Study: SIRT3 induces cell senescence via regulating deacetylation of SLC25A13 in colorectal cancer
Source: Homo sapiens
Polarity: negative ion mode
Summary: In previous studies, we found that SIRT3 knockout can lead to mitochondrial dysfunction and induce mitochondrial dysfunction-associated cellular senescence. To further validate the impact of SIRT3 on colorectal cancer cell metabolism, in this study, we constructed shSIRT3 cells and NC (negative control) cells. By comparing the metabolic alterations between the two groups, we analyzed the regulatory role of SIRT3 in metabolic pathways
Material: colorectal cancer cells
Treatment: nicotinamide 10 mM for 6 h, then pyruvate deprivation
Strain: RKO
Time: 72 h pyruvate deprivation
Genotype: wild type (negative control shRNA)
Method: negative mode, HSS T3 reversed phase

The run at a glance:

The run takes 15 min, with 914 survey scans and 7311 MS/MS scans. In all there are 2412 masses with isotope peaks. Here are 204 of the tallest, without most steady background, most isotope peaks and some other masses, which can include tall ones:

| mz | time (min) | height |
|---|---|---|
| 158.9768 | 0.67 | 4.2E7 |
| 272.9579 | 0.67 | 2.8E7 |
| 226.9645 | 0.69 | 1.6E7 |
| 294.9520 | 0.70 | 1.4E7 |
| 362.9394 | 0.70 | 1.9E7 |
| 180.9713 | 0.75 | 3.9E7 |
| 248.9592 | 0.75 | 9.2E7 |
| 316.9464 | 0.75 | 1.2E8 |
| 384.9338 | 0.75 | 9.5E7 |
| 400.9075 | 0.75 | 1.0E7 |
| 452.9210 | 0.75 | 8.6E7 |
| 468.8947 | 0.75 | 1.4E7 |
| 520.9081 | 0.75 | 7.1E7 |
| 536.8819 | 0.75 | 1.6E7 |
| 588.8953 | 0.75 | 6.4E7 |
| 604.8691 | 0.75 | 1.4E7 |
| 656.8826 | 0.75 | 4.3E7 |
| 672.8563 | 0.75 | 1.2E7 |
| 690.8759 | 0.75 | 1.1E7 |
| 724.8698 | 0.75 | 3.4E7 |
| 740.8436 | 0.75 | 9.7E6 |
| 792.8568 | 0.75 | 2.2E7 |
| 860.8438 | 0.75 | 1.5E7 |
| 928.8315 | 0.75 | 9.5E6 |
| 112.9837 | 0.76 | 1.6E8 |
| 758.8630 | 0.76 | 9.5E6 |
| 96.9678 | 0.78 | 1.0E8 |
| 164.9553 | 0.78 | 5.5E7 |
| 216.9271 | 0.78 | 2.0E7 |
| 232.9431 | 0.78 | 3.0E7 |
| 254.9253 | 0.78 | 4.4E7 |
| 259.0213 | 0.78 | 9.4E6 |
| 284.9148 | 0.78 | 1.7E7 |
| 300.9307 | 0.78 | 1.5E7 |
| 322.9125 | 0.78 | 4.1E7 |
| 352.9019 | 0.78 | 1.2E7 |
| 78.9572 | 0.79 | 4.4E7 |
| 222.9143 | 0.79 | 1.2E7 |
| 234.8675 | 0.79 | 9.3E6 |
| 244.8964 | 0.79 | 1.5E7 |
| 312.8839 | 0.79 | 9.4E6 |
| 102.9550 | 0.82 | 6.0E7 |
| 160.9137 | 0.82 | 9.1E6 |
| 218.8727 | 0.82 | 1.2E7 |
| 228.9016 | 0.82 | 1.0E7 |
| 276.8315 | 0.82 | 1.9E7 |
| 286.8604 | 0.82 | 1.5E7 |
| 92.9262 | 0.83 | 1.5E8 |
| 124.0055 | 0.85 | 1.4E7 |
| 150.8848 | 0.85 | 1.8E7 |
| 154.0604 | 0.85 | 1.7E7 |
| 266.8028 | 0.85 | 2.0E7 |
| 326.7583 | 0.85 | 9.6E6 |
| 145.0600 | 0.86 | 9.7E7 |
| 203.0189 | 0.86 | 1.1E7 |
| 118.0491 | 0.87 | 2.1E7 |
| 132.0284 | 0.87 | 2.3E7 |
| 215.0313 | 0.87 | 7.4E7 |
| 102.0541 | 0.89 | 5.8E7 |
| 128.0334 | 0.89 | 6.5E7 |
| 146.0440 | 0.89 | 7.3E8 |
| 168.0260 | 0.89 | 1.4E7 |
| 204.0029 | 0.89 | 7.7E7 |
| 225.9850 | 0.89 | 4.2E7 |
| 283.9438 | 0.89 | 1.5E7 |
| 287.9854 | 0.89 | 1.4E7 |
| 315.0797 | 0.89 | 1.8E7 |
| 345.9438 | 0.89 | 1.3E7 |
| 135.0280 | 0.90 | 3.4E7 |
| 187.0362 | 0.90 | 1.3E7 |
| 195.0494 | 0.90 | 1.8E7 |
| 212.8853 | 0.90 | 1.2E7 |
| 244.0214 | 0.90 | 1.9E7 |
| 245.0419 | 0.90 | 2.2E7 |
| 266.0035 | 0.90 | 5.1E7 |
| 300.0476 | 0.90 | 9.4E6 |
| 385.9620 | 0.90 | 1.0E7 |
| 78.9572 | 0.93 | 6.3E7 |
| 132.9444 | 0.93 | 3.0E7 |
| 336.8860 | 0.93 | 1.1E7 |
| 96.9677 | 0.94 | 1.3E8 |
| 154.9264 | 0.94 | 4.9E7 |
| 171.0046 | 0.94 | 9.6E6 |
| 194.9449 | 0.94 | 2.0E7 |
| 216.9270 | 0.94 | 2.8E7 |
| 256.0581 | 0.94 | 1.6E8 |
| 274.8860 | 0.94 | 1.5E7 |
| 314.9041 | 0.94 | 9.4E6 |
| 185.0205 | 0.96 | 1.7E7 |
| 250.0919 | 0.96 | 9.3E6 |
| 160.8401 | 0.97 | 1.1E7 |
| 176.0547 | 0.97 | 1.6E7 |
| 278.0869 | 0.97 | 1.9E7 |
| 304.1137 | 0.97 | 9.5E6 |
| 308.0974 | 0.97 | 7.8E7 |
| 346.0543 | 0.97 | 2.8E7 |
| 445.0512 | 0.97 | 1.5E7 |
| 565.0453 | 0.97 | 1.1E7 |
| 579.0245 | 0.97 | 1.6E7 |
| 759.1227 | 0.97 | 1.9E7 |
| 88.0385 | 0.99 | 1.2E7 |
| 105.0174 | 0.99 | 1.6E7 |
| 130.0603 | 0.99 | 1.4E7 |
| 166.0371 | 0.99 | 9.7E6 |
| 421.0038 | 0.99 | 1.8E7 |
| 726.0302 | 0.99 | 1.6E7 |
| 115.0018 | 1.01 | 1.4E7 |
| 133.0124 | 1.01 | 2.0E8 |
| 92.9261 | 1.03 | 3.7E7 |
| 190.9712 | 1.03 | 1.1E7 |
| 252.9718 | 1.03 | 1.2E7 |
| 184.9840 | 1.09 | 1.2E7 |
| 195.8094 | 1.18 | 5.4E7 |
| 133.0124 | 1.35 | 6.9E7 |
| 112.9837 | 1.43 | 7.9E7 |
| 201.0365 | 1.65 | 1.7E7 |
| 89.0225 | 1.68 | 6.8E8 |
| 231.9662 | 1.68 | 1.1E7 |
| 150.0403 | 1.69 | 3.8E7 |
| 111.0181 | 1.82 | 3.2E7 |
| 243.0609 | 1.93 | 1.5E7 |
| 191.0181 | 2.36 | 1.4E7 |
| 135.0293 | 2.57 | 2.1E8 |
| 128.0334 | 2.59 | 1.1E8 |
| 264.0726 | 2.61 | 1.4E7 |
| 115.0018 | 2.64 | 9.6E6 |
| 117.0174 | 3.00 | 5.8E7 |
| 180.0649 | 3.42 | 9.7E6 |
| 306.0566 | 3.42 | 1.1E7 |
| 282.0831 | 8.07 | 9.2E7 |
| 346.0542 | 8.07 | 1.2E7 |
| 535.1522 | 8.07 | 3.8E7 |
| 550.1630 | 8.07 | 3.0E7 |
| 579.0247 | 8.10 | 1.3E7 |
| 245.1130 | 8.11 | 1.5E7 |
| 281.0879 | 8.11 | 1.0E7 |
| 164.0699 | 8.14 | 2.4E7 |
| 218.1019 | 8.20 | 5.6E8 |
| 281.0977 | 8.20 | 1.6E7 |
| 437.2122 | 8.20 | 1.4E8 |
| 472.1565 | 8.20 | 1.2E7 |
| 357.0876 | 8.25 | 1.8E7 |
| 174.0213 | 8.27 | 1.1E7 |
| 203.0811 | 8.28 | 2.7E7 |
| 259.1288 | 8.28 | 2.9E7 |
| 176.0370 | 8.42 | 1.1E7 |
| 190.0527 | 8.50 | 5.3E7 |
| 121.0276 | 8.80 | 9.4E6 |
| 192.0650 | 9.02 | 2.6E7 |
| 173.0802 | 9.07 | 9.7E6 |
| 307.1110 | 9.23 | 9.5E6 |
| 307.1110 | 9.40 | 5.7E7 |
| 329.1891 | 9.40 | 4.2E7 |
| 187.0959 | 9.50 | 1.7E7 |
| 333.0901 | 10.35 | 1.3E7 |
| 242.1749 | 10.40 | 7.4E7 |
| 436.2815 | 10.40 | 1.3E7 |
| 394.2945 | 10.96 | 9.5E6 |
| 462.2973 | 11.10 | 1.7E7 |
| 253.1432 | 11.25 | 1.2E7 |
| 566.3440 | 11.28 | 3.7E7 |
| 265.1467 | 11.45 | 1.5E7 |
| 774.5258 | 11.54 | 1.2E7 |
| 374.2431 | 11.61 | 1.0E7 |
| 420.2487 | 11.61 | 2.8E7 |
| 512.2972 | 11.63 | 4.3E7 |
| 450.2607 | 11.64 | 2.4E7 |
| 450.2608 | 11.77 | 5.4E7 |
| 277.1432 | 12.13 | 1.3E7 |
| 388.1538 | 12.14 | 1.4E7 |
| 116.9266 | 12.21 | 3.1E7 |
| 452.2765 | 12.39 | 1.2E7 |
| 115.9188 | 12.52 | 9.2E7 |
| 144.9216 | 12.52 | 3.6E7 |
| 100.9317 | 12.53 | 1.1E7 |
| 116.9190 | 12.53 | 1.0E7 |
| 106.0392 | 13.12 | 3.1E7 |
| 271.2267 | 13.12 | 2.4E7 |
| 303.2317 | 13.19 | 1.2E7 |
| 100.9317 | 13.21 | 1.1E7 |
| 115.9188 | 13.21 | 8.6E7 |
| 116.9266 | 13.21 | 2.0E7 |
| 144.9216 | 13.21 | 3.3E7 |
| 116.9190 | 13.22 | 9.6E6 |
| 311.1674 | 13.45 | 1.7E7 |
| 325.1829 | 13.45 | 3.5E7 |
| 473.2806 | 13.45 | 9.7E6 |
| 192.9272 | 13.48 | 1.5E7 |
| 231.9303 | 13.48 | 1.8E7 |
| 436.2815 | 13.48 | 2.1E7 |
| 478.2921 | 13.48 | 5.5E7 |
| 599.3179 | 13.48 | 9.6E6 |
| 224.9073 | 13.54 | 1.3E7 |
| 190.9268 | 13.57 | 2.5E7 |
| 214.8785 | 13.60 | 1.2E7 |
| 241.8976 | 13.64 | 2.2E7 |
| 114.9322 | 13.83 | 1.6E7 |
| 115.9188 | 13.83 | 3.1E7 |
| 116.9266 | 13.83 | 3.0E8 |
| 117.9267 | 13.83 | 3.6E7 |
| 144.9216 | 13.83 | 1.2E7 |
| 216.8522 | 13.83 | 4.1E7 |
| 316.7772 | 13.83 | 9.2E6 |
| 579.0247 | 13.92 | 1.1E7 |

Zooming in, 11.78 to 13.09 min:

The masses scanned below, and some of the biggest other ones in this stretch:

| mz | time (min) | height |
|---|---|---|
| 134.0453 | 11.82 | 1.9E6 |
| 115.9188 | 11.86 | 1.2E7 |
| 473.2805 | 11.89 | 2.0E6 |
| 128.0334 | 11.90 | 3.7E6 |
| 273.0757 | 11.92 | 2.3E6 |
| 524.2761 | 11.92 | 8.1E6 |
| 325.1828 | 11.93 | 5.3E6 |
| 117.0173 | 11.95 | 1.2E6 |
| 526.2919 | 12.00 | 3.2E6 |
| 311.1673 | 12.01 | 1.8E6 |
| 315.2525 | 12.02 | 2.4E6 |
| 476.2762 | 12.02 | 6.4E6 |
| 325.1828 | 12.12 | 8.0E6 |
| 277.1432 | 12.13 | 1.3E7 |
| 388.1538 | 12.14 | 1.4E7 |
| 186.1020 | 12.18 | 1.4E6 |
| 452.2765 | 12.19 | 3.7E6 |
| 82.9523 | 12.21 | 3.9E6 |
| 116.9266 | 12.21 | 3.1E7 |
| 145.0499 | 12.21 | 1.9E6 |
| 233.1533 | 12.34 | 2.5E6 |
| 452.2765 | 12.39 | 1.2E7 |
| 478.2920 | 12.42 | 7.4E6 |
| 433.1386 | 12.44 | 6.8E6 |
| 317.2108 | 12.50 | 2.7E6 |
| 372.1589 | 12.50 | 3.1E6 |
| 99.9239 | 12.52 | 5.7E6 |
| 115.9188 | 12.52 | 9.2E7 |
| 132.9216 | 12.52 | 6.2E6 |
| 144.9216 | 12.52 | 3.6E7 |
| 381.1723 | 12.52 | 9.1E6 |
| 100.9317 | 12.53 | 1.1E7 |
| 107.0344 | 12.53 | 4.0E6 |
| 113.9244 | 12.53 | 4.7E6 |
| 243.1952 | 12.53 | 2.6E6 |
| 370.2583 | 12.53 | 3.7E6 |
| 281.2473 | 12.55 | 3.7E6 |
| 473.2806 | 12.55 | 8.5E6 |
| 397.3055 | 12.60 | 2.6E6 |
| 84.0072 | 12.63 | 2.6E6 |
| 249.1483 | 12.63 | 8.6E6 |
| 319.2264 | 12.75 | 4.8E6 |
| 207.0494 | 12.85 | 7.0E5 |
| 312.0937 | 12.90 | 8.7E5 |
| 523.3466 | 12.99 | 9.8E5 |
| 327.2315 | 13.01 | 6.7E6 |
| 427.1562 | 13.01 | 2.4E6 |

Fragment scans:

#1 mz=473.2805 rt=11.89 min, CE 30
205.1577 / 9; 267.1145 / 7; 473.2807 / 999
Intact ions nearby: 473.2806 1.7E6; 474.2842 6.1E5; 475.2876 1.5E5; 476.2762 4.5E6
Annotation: The ion is C28H42O4P-. This scan alone may not settle the call.
Peak formulas, by exact mass: 205.1577 C14H21O- | 267.1145 C14H20O3P- | 473.2807 C28H42O4P- (precursor)

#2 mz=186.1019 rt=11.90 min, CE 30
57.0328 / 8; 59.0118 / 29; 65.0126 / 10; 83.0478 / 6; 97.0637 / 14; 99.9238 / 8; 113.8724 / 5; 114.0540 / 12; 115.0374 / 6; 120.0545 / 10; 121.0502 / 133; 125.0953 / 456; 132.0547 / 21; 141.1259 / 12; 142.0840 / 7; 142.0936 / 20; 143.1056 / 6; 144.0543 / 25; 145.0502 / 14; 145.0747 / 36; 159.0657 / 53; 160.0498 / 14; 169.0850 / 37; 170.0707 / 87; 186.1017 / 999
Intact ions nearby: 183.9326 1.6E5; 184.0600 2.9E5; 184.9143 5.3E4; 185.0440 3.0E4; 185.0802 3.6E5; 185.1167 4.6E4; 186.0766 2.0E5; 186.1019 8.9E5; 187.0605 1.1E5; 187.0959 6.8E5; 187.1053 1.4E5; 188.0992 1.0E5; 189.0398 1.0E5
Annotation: Unknown.

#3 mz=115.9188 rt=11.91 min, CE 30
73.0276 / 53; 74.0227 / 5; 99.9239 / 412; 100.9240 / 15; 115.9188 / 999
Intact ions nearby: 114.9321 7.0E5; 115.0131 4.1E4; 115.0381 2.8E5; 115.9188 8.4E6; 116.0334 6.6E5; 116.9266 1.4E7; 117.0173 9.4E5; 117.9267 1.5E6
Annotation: Reads as inorganic or metal-containing ion. This scan alone may not settle the call.

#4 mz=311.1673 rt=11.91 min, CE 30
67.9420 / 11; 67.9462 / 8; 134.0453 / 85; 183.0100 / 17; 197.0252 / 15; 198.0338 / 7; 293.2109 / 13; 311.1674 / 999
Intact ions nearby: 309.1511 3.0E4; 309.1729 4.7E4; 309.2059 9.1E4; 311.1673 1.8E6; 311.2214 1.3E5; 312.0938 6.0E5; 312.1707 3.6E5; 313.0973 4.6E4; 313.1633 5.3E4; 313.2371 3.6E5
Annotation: Best ion formula, uncertain: C17H27O3S-. The call may need more than this one scan.

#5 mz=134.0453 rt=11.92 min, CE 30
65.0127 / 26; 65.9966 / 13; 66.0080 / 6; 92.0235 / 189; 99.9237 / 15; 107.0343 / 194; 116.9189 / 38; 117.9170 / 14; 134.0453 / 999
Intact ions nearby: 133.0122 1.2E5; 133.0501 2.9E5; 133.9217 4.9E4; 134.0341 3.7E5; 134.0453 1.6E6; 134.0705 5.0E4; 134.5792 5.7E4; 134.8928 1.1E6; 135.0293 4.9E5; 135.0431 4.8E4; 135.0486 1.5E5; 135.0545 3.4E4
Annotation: Mass differences fit HCN to 107.0343.

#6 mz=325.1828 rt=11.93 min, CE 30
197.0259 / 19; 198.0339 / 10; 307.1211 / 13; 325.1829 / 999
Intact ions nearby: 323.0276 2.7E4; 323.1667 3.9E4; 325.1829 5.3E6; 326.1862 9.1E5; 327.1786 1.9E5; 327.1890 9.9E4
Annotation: C18H29O3S-; most likely C18H30O3S as [M-H]-. No structure assigned. Likely class: Benzene and substituted derivatives.
Peak formulas, by exact mass: 197.0259 C9H9O3S- | 198.0339 C9H10O3S-• | 325.1829 C18H29O3S- (precursor)

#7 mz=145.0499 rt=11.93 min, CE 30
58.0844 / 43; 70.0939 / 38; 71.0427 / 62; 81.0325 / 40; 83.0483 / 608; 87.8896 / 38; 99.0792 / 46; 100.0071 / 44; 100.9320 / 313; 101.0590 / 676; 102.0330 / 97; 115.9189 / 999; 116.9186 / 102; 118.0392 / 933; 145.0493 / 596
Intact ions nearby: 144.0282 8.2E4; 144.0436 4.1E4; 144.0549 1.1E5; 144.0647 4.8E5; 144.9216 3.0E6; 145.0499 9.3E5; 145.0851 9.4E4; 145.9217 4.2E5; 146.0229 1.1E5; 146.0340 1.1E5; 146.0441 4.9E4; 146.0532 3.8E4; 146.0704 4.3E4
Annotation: The ion is C6H9O4-. Some main peaks are unassigned, so the spectrum may be mixed. The spectrum may be mixed.

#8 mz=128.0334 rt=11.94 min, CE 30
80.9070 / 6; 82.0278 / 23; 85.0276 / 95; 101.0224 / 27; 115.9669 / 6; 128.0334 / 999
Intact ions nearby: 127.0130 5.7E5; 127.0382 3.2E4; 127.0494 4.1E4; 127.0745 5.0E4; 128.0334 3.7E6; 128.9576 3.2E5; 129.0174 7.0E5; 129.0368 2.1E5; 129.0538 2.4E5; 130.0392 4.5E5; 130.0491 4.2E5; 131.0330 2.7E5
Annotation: Mass differences fit HCN to 101.0224, HNCO to 85.0276, CH2O2 to 82.0278.

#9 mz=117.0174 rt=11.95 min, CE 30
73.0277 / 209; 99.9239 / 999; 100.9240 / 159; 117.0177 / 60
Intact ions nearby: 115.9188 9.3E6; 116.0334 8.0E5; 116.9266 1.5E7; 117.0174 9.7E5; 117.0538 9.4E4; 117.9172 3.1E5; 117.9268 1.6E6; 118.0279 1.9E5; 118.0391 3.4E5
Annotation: Reads as inorganic or metal-containing ion. The spectrum may be mixed.

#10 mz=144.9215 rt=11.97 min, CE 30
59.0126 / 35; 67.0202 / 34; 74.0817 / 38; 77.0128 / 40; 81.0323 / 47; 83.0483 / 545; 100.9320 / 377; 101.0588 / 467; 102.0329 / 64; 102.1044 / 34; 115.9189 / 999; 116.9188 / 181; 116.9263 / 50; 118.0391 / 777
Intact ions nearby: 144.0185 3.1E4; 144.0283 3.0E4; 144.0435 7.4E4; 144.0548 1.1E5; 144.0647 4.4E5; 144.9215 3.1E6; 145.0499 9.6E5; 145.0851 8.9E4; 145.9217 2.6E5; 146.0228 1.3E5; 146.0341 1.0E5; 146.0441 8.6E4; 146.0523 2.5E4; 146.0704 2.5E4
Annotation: Reads as inorganic or metal-containing ion. This scan alone may not settle the call.

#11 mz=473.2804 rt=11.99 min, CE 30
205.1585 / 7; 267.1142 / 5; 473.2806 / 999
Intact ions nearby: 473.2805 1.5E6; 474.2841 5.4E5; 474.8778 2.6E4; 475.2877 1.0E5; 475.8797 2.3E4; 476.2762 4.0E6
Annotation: The ion is C28H42O4P-. This scan alone may not settle the call.
Peak formulas, by exact mass: 205.1585 C14H21O- | 267.1142 C14H20O3P- | 473.2806 C28H42O4P- (precursor)

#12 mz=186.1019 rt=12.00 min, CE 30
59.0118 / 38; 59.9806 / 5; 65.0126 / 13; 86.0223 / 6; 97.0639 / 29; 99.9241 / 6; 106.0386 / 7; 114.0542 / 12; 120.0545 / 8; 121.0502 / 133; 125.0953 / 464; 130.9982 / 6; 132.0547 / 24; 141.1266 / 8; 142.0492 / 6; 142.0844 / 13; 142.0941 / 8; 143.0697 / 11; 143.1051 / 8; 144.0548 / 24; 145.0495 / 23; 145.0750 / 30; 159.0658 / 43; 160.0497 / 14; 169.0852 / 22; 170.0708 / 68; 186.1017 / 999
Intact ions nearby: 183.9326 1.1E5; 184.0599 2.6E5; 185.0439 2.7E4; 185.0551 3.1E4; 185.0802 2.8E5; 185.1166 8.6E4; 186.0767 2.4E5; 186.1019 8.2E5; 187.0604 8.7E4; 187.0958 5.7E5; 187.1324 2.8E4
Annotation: Not annotated.

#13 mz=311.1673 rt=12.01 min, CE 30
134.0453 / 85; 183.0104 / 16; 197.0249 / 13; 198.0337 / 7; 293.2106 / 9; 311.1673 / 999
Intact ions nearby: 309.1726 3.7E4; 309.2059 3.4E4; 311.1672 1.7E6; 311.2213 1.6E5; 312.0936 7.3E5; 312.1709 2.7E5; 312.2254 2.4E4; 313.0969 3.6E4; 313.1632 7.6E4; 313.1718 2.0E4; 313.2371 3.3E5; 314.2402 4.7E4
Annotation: The ion is C17H27O3S-.

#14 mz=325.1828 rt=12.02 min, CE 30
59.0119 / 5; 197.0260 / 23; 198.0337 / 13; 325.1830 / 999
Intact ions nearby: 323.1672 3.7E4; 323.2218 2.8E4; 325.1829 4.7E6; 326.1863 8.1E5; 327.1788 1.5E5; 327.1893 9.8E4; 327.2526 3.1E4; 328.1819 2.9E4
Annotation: C18H29O3S-; most likely C18H30O3S as [M-H]-. No structure assigned. Likely class: Benzene and substituted derivatives.
Peak formulas, by exact mass: 197.0260 C9H9O3S- | 198.0337 C9H10O3S-• | 325.1830 C18H29O3S- (precursor)
Candidates for C18H30O3S [M-H]-, with the chance of each: 4-dodecan-3-ylbenzenesulfonic acid, CCCCCCCCCC(CC)c1ccc(S(=O)(=O)O)cc1, p=11% | 2-dodecylbenzenesulfonic acid, CCCCCCCCCCCCc1ccccc1S(=O)(=O)O, p=8% | 4-(2,4,4,6,6-pentamethylheptan-2-yl)benzenesulfonic acid, CC(C)(C)CC(C)(C)CC(C)(C)c1ccc(S(=O)(=O)O)cc1, p=5% | 4-(5-methylundecan-2-yl)benzenesulfonic acid, CCCCCCC(C)CCC(C)c1ccc(S(=O)(=O)O)cc1, p=4% | 4-dodecan-2-ylbenzenesulfonic acid, CCCCCCCCCCC(C)c1ccc(S(=O)(=O)O)cc1, p=3% | none of these, p=69%

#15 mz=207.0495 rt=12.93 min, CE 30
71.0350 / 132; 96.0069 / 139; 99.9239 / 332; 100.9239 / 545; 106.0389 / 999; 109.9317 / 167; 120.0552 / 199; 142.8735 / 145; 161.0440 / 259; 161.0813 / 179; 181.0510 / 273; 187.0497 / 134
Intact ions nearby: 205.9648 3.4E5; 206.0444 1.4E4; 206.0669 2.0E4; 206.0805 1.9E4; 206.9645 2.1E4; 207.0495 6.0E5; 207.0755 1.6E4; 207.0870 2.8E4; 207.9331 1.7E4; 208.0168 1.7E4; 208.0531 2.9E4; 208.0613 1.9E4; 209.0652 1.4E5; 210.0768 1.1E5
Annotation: Mass differences fit CH2O2 to 161.0440.

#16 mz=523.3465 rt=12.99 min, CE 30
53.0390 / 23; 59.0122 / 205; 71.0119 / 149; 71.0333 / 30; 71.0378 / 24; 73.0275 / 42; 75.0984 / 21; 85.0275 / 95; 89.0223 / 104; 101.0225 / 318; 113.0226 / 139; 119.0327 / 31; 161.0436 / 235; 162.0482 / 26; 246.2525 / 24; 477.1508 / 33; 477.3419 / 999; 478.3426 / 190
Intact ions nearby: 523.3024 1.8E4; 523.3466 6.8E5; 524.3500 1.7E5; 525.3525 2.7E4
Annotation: The ion is C26H51O10-.

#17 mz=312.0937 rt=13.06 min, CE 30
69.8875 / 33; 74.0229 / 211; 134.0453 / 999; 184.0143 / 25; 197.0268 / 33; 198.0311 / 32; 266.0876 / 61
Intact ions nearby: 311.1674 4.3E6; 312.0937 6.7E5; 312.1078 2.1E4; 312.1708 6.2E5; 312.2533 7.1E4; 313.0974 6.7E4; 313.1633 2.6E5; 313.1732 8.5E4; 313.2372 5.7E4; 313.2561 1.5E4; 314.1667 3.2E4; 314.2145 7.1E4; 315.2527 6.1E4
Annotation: Best ion formula, uncertain: C11H14N5O6-. The spectrum may be mixed.
Peak formulas, by exact mass: 134.0453 C4H8NO4- | 266.0876 C10H12N5O4-

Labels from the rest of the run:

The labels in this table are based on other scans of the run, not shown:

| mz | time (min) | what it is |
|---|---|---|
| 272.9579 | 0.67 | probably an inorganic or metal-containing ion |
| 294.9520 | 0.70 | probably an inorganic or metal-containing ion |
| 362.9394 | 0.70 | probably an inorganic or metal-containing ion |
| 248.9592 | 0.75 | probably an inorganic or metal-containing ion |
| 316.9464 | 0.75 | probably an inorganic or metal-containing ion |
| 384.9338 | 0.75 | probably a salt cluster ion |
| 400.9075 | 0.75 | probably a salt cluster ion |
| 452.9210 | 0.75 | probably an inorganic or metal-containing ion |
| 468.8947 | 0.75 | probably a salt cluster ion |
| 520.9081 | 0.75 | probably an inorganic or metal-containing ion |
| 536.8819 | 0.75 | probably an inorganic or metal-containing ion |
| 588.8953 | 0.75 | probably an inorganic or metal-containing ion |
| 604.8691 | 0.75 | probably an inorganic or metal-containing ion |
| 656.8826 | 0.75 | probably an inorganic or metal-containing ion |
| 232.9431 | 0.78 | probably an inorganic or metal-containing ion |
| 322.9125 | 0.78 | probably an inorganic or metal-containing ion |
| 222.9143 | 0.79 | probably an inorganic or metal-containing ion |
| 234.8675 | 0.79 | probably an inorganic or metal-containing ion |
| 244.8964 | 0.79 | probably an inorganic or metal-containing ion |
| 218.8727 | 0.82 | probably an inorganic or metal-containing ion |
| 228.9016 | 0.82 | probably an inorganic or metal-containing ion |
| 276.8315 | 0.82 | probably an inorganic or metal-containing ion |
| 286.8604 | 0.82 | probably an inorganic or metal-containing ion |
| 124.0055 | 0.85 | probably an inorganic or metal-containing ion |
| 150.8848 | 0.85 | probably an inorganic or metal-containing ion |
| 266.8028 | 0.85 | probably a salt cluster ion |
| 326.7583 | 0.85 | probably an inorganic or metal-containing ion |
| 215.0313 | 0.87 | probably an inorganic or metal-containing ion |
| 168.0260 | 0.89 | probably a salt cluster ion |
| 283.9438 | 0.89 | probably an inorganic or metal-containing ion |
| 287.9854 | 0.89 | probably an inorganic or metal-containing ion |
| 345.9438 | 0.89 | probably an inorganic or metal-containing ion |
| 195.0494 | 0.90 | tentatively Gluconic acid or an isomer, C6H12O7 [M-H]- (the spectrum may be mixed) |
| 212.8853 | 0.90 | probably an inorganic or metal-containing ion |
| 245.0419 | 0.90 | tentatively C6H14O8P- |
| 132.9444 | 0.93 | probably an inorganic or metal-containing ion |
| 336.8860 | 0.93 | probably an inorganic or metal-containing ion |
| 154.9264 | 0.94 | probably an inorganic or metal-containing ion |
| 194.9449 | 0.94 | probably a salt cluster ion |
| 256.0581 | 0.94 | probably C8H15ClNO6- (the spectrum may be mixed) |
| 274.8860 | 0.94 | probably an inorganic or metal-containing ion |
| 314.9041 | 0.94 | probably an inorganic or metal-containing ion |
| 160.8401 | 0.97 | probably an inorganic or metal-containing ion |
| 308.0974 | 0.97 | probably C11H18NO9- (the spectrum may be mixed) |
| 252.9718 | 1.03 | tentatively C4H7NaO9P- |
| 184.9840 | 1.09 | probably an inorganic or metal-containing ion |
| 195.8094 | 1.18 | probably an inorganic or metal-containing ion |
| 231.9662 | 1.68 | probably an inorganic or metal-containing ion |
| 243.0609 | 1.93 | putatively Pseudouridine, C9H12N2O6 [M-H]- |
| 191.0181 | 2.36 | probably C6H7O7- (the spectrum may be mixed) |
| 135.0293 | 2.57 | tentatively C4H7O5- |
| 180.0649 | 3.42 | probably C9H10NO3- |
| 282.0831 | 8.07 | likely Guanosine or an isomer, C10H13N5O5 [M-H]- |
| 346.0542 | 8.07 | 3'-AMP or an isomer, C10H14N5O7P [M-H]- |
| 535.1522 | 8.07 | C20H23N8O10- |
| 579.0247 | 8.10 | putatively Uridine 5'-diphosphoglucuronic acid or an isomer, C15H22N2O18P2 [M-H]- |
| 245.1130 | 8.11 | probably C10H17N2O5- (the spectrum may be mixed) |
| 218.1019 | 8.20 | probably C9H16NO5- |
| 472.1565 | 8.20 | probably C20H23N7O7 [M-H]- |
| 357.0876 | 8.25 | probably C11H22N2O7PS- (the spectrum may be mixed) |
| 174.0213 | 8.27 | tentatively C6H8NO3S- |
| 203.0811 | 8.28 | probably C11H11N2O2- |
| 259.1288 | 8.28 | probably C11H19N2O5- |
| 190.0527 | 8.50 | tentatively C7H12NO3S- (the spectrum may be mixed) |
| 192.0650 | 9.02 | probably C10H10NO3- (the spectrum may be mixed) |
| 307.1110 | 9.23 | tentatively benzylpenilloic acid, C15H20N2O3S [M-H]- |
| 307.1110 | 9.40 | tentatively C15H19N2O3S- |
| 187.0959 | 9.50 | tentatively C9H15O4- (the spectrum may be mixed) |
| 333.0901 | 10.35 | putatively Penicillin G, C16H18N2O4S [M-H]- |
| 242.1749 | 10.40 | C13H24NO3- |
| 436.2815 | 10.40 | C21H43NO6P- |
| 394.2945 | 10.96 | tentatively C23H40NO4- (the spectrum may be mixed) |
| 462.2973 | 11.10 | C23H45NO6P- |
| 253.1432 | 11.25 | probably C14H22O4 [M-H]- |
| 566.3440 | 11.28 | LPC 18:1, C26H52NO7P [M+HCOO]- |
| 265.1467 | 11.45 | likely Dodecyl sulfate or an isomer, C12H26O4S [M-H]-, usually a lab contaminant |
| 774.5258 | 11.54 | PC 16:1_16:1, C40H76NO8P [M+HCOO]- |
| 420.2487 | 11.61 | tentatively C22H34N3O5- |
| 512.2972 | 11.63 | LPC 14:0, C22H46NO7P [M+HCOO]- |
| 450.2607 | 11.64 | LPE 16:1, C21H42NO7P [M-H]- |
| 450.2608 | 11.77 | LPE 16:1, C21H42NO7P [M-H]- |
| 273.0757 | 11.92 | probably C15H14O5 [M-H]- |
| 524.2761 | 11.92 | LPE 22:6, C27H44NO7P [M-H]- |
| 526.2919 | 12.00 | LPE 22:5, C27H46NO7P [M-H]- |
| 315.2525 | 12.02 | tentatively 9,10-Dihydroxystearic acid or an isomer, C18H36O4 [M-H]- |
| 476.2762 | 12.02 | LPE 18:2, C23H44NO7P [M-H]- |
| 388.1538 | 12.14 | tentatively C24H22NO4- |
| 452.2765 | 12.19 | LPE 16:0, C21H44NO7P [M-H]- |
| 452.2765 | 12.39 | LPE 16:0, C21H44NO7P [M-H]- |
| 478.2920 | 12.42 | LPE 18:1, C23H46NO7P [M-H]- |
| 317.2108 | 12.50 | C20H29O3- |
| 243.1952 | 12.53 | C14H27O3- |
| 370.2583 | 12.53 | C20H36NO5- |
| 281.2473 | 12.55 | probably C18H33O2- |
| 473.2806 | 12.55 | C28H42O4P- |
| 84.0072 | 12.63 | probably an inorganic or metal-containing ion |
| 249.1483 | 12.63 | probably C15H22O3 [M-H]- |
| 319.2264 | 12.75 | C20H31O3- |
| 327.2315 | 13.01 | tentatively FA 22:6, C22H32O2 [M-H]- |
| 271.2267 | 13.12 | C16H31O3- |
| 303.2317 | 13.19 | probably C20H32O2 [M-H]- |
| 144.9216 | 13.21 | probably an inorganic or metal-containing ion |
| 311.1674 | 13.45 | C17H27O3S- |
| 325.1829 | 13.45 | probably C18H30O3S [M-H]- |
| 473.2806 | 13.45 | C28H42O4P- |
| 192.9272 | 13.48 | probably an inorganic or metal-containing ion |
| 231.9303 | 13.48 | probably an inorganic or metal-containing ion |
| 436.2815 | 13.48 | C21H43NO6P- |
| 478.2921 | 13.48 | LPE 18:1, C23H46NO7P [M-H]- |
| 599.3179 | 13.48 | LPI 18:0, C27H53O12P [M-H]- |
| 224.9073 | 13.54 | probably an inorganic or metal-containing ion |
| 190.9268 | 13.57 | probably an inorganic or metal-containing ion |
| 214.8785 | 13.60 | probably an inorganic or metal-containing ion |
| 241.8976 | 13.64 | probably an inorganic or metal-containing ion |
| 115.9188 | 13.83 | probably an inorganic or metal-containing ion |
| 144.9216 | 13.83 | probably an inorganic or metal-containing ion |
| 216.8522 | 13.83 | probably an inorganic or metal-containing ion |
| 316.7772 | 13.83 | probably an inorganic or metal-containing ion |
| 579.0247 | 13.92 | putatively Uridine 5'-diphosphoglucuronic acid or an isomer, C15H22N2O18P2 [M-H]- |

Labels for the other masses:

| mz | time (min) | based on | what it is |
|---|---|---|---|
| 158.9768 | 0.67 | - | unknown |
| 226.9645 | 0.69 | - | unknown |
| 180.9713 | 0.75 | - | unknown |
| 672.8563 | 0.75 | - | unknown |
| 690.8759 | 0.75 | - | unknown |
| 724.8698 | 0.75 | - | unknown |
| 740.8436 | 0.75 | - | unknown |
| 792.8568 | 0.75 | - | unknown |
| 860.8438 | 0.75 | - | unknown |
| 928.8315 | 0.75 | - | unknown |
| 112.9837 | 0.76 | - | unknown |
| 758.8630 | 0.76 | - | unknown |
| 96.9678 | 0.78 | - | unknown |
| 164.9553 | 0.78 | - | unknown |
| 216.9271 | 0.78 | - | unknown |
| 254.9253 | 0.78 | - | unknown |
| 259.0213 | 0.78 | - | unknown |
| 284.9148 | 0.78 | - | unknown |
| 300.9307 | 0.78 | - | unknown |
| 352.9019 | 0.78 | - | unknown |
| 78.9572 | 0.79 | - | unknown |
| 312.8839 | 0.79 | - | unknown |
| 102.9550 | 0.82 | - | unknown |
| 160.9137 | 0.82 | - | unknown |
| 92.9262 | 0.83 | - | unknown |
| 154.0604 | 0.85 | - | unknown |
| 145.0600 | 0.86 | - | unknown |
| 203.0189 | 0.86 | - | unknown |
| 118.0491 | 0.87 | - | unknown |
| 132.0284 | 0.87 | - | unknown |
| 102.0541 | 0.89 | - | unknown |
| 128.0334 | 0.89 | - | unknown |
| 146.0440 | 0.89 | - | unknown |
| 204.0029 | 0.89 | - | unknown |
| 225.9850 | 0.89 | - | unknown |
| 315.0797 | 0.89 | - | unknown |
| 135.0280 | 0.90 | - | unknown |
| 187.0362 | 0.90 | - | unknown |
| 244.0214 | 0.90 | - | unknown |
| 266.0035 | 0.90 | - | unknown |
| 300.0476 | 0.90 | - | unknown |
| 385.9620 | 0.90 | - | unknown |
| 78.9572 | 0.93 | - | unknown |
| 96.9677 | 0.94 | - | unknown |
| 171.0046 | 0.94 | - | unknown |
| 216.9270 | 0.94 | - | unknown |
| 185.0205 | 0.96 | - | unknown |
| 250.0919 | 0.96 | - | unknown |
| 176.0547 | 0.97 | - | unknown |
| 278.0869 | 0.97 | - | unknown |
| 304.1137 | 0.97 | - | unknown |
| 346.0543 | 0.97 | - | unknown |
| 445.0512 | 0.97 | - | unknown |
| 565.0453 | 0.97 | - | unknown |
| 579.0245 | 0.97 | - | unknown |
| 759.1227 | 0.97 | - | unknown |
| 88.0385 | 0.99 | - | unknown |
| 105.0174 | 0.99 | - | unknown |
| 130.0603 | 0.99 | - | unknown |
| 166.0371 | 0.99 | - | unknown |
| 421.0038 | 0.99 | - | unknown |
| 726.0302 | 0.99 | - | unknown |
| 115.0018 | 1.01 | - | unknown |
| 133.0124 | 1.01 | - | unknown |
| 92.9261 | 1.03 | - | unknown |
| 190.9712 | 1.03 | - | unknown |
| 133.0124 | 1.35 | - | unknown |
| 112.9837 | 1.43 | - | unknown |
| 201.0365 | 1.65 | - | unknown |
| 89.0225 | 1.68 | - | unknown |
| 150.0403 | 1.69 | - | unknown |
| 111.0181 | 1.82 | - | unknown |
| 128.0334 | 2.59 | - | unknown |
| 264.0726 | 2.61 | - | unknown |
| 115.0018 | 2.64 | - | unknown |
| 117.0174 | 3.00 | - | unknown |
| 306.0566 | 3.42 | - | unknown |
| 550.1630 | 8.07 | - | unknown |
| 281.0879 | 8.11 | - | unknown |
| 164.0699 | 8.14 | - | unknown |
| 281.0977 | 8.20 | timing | probably [M+NO3]- of the molecule that gives 218.1019 (C9H17NO5) |
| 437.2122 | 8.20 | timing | probably [2M-H]- of the molecule that gives 218.1019 (C9H17NO5) |
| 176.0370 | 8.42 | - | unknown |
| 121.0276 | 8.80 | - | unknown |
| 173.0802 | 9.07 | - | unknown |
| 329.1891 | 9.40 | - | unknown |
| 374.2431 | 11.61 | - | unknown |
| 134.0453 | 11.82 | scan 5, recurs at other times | unknown (perhaps background, or a peak's tail) |
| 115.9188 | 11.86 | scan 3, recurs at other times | probably an inorganic or metal-containing ion (perhaps background, or a peak's tail) |
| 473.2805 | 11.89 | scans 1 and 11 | probably C28H42O4P- |
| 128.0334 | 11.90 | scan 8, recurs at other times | unknown (perhaps background, or a peak's tail) |
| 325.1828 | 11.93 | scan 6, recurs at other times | probably C18H30O3S [M-H]- (perhaps background, or a peak's tail) |
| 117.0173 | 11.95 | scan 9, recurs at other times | probably an inorganic or metal-containing ion (perhaps background, or a peak's tail) |
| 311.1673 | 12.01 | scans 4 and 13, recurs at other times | tentatively C17H27O3S- (perhaps background, or a peak's tail) |
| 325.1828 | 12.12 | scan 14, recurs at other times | probably C18H30O3S [M-H]- (perhaps background, or a peak's tail) |
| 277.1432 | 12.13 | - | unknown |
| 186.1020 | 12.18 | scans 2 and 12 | unknown |
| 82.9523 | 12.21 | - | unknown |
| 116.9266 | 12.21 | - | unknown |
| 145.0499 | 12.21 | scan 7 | probably C6H9O4- (the spectrum may be mixed) |
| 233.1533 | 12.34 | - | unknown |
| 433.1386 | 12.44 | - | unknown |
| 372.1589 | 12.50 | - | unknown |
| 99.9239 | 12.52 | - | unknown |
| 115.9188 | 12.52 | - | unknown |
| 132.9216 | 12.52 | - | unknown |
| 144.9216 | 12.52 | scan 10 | probably an inorganic or metal-containing ion |
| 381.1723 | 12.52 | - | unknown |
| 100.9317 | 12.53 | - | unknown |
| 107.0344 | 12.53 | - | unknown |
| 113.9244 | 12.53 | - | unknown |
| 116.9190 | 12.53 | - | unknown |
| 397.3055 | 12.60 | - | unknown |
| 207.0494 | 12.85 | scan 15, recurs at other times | unknown (perhaps background, or a peak's tail) |
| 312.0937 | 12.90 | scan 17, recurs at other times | tentatively C11H14N5O6- (the spectrum may be mixed) (perhaps background, or a peak's tail) |
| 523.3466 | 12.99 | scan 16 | probably C26H51O10- |
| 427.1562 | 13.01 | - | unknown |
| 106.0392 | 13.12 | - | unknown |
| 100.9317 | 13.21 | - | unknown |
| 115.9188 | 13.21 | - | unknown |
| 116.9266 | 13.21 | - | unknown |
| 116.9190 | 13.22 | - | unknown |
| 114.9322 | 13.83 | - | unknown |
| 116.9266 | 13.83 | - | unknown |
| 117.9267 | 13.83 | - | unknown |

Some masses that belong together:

- At 8.20 min, 3 masses probably come from one molecule, C9H17NO5: 218.1019 [M-H]-, 281.0977 [M+NO3]- and 437.2122 [2M-H]-.